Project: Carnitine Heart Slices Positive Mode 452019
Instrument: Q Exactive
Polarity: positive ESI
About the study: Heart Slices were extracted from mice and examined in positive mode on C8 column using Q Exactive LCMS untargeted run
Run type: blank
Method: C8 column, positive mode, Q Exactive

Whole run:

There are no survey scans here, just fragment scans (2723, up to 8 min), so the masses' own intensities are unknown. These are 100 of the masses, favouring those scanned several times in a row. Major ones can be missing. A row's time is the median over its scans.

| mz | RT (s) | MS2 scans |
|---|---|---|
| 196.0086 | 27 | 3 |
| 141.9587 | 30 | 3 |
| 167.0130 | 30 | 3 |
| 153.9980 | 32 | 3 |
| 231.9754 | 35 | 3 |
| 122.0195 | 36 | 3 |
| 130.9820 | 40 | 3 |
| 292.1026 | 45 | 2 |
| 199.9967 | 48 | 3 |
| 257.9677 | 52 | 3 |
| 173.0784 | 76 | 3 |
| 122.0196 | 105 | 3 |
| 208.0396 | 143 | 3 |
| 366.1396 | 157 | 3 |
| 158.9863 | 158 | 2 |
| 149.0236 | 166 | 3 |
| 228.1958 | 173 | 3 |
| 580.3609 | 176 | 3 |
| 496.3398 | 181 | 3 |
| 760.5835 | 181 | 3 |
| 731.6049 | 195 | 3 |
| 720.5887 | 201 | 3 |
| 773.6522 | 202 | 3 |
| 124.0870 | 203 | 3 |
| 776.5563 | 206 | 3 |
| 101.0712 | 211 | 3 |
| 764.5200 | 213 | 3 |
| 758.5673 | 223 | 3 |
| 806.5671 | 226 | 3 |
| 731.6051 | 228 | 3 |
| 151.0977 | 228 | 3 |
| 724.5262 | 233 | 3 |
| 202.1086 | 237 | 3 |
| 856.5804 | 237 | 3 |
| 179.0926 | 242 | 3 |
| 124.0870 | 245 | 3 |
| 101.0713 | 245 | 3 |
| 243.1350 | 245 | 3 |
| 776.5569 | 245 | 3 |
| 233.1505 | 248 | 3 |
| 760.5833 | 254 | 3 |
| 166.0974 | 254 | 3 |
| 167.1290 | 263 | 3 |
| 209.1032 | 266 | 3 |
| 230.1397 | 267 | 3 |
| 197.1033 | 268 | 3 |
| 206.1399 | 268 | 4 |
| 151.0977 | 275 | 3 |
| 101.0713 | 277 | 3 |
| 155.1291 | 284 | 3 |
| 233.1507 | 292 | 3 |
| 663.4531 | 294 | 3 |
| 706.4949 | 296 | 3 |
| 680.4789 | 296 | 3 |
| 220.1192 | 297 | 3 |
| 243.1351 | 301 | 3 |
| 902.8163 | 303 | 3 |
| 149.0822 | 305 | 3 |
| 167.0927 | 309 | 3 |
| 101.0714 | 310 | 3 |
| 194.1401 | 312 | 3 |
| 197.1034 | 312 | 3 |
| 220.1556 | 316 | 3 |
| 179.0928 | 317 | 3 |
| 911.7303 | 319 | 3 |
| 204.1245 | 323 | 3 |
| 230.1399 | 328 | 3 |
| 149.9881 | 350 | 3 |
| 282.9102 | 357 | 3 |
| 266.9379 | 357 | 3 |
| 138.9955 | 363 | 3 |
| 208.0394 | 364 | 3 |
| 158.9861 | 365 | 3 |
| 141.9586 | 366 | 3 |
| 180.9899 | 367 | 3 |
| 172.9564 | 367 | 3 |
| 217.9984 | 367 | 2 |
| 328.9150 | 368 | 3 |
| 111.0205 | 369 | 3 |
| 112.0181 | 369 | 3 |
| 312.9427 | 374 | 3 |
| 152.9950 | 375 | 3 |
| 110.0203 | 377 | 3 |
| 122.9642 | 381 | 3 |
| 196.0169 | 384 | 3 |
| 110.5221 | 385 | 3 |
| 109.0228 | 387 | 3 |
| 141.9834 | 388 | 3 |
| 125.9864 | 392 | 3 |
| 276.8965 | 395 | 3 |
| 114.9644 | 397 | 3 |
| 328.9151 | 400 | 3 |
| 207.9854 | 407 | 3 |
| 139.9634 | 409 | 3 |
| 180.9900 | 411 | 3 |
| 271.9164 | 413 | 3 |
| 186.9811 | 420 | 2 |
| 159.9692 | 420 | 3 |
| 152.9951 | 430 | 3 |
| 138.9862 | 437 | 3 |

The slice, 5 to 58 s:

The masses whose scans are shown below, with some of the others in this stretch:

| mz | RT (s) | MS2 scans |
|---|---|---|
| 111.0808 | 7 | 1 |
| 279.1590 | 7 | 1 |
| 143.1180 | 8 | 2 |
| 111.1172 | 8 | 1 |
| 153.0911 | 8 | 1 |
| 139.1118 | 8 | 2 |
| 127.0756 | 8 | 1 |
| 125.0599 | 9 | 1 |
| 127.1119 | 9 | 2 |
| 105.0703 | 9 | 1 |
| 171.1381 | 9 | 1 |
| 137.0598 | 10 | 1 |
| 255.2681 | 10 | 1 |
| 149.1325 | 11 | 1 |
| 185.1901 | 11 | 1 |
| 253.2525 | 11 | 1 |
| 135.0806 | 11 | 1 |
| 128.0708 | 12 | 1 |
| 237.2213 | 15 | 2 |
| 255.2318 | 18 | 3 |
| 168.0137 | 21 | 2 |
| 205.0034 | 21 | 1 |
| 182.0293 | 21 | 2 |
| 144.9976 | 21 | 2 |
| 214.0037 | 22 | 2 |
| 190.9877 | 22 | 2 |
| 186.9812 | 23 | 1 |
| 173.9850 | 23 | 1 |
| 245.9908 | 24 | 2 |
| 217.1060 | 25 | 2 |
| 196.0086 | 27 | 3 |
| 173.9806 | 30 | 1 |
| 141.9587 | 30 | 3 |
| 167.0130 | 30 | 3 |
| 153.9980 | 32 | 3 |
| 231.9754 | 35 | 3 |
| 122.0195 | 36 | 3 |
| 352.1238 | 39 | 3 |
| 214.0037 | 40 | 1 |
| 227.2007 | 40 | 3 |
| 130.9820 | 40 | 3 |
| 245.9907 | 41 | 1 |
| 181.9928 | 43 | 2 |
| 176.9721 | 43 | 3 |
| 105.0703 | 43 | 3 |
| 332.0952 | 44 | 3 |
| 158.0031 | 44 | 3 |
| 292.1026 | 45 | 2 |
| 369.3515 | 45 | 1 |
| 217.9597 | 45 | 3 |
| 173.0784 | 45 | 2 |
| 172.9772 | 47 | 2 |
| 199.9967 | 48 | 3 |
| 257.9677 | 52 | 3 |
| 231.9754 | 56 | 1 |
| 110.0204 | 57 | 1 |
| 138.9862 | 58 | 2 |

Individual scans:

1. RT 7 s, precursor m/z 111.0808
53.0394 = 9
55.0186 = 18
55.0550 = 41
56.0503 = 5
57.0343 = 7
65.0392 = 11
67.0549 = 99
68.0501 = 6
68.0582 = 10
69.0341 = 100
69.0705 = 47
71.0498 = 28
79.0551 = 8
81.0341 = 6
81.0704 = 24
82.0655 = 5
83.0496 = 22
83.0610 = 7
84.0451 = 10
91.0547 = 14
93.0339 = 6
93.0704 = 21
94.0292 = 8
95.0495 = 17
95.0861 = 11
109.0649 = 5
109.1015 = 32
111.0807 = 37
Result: The ion is C7H11O+.

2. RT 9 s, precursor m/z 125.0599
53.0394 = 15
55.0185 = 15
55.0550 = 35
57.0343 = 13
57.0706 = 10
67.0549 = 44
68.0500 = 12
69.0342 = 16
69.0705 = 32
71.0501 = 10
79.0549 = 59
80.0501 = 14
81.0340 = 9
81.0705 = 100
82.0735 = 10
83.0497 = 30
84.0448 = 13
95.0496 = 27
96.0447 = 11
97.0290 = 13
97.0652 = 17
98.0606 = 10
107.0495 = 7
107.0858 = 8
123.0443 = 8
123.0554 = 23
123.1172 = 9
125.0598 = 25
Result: Likely formula C7H8O2 ([M+H]+, ion C7H9O2+).
Ranked candidates for C7H8O2 [M+H]+: Gastrodigenin, OCc1ccc(O)cc1 (0.08); Methylhydroquinone, Cc1cc(O)ccc1O (0.07); 3-hydroxybenzyl alcohol, OCc1cccc(O)c1 (0.04); Salicyl alcohol, OCc1ccccc1O (0.03); something else (0.78)

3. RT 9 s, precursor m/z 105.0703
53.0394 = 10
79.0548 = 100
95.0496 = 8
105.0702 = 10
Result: The ion is C8H9+.

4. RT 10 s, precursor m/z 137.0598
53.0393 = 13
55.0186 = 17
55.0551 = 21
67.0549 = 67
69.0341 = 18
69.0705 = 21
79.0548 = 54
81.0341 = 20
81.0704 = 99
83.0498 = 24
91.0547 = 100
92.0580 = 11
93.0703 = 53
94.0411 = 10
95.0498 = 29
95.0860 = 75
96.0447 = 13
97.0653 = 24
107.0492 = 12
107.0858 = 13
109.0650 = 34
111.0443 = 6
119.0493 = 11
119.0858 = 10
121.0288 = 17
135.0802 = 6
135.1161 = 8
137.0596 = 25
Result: The ion is C8H9O2+.

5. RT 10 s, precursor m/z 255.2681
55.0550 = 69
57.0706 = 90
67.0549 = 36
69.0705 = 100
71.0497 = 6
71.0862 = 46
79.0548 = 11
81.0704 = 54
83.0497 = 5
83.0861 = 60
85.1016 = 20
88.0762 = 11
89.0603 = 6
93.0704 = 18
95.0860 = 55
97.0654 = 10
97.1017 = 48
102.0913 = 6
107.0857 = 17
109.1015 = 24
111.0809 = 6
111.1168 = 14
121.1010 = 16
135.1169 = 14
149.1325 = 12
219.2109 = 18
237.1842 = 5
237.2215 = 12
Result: The ion is C17H35O+.

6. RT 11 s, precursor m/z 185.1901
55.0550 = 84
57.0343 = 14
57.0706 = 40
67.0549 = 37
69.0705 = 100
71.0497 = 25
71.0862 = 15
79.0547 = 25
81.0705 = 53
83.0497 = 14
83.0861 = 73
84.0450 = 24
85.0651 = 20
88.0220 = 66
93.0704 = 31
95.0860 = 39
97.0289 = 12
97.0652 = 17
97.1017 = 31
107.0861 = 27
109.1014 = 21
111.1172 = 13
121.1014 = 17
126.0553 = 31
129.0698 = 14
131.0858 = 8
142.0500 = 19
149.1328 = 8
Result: Likely formula C12H24O ([M+H]+, ion C12H25O+).

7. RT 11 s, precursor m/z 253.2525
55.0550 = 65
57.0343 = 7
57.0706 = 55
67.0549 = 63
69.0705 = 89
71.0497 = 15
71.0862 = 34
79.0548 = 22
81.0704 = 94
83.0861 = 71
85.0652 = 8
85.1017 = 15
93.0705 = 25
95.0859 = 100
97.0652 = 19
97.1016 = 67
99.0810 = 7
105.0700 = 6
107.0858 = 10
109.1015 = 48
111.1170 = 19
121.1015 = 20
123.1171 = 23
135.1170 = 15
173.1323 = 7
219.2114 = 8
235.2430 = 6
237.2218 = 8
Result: The ion is C17H33O+.

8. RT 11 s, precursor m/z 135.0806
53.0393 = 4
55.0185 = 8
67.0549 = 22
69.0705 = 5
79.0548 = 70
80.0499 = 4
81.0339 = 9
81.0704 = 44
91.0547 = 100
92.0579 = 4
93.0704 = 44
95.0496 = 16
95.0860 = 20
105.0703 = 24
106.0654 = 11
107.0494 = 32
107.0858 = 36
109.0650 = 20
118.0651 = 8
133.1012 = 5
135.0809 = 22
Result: The ion is C9H11O+.

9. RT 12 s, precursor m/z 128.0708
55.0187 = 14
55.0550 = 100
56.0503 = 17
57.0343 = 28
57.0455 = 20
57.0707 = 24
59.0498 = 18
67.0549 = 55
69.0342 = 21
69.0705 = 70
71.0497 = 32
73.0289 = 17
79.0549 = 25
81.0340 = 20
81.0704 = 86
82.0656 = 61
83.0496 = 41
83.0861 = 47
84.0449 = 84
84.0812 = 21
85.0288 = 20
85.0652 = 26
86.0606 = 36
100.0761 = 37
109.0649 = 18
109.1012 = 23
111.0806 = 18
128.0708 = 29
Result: Ion formula probably C6H10NO2+.

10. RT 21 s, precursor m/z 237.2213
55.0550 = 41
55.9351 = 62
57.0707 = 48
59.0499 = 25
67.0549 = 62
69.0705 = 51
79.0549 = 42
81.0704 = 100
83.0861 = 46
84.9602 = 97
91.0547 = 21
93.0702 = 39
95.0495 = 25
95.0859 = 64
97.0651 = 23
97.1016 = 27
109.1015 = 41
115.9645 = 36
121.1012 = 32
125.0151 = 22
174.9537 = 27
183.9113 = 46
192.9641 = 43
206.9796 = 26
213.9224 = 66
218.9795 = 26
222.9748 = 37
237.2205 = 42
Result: The ion is C16H29O+.

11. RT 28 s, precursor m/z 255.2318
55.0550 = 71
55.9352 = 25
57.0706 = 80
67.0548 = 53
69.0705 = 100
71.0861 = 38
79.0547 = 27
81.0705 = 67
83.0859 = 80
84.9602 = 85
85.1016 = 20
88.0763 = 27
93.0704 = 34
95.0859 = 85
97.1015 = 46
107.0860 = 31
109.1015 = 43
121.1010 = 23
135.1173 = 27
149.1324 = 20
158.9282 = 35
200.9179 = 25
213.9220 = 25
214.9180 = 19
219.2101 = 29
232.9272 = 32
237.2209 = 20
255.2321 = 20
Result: The ion is C16H31O2+. Likely class: Fatty Acyls.

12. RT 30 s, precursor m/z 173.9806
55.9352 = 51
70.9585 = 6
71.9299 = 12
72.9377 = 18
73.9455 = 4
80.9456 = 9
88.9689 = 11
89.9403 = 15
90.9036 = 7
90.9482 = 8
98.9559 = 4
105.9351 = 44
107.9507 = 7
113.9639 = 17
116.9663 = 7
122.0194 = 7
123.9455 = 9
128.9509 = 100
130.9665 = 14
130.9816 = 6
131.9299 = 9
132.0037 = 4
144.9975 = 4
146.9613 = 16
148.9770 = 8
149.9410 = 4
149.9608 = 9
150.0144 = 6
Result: Likely inorganic or metal-containing ion.

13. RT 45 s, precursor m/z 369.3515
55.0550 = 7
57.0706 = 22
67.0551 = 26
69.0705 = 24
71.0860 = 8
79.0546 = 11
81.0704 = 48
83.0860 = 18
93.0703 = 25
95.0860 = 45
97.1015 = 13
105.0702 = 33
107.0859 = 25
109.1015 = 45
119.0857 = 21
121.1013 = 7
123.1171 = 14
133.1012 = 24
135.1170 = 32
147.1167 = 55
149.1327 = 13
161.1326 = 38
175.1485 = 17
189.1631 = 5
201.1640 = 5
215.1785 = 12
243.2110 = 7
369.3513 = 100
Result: The ion is C27H45+.

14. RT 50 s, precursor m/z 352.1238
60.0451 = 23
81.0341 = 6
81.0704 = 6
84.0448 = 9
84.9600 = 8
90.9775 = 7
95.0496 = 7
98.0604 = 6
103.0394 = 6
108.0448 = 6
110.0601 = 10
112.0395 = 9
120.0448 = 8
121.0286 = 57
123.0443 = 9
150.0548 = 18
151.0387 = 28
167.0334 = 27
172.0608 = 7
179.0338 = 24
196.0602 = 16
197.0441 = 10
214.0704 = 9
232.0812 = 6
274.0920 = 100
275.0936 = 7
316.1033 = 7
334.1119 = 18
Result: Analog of Aceneuramic acid (CC(=O)NC(C(O)CC(=O)C(=O)O)C(O)C(O)C(O)CO); mass difference +42.0106, +C2H2O. Formula C13H21NO10, [M+H]+. Suggests an acetyl group added. The scaffold is a hypothesis.

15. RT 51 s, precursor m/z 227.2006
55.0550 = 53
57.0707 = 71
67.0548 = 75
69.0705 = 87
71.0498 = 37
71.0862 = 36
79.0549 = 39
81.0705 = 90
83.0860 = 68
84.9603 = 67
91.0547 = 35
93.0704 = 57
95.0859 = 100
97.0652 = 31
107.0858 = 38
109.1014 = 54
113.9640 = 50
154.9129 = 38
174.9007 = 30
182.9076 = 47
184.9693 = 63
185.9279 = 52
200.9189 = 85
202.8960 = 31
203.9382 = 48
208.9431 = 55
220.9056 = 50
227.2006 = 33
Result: Likely formula C14H26O2 ([M+H]+, ion C14H27O2+).

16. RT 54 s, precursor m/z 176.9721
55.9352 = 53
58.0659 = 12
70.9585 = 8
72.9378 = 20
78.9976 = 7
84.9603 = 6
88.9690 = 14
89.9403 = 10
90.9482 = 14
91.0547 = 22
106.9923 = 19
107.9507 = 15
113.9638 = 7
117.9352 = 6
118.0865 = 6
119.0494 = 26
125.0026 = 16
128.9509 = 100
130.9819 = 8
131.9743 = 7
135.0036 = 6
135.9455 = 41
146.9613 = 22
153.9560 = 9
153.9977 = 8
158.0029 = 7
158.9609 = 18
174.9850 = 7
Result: Likely inorganic or metal-containing ion.

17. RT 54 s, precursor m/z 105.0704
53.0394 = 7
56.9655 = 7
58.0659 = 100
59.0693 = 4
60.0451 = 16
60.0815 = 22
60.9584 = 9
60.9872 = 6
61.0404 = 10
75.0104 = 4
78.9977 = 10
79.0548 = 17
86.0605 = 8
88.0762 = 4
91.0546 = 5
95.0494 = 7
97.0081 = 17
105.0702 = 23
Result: Ion formula probably C8H9+. Possibly formed in the source. Some main peaks are unassigned, so the spectrum may be mixed.

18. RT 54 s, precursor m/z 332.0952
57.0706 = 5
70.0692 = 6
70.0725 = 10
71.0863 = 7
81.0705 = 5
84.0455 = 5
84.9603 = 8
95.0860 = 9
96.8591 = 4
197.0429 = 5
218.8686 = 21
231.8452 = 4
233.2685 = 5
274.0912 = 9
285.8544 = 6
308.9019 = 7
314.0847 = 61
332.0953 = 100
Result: [M+Na]+ of C11H19NO9, probably N-acetylneuraminate, CC(=O)NC1C(O)CC(O)(C(=O)O)OC1C(O)C(O)CO.
Ranked candidates for C11H19NO9 [M+Na]+: N-acetylneuraminate, CC(=O)NC1C(O)CC(O)(C(=O)O)OC1C(O)C(O)CO (0.78); something else (0.22)

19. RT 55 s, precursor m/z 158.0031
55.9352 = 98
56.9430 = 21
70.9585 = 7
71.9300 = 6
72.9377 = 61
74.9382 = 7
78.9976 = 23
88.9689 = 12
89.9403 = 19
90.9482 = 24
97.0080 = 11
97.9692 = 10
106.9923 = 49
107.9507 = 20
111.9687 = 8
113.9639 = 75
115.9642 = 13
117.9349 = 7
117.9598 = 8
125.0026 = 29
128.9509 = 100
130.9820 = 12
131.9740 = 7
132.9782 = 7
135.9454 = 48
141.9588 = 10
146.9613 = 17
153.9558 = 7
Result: Likely inorganic or metal-containing ion.

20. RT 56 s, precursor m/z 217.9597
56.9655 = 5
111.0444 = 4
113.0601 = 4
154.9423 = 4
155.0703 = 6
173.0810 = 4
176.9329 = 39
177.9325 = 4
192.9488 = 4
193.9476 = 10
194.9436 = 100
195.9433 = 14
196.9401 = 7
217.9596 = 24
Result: Likely inorganic or metal-containing ion.

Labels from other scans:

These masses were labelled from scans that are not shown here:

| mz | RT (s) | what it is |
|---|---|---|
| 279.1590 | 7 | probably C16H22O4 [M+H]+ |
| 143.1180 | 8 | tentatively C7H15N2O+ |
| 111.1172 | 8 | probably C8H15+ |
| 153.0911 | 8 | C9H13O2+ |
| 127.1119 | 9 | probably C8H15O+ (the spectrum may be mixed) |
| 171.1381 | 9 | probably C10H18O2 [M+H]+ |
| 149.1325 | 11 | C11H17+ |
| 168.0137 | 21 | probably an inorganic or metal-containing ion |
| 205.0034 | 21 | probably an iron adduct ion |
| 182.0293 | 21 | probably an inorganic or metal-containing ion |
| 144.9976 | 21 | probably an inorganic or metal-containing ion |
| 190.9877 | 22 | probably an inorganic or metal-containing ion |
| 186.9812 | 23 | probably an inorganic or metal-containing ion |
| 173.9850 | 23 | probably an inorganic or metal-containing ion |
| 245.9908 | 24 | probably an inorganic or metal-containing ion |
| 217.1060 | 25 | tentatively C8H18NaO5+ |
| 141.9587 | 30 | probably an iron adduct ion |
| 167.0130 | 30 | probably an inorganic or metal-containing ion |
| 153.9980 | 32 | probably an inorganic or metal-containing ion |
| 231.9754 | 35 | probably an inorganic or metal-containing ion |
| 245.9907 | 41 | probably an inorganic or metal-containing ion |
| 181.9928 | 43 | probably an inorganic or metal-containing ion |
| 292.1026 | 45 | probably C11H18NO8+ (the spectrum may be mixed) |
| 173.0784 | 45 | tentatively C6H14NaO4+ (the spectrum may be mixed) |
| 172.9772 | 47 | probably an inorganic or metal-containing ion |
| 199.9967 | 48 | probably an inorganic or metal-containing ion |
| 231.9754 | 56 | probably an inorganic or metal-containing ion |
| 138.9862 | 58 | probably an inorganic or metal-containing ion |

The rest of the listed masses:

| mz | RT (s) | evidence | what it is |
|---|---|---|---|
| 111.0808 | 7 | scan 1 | C7H11O+ |
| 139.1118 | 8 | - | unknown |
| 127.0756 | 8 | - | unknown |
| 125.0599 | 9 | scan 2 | probably C7H8O2 [M+H]+ |
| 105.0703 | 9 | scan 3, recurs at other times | C8H9+ (perhaps background, or a peak's tail) |
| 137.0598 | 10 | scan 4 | C8H9O2+ |
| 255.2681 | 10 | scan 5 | C17H35O+ |
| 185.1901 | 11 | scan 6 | probably C12H24O [M+H]+ |
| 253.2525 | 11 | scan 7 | C17H33O+ |
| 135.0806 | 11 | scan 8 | C9H11O+ |
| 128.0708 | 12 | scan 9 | tentatively C6H10NO2+ |
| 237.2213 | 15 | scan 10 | C16H29O+ |
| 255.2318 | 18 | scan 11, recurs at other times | C16H31O2+ (perhaps background, or a peak's tail) |
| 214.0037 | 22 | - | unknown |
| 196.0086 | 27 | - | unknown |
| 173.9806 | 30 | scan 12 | probably an inorganic or metal-containing ion |
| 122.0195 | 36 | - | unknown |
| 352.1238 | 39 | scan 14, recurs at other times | probably C13H21NO10 [M+H]+ (perhaps background, or a peak's tail) |
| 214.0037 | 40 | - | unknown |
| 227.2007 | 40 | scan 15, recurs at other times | probably C14H26O2 [M+H]+ (perhaps background, or a peak's tail) |
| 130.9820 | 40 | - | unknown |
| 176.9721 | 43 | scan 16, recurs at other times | probably an inorganic or metal-containing ion (perhaps background, or a peak's tail) |
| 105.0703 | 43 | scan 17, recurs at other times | tentatively C8H9+ (the spectrum may be mixed) (perhaps background, or a peak's tail) |
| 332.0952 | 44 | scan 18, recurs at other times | likely N-acetylneuraminate, C11H19NO9 [M+Na]+ (perhaps background, or a peak's tail) |
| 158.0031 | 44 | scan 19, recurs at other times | probably an inorganic or metal-containing ion (perhaps background, or a peak's tail) |
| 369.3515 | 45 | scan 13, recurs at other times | C27H45+ (perhaps background, or a peak's tail) |
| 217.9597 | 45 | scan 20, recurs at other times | probably an inorganic or metal-containing ion (perhaps background, or a peak's tail) |
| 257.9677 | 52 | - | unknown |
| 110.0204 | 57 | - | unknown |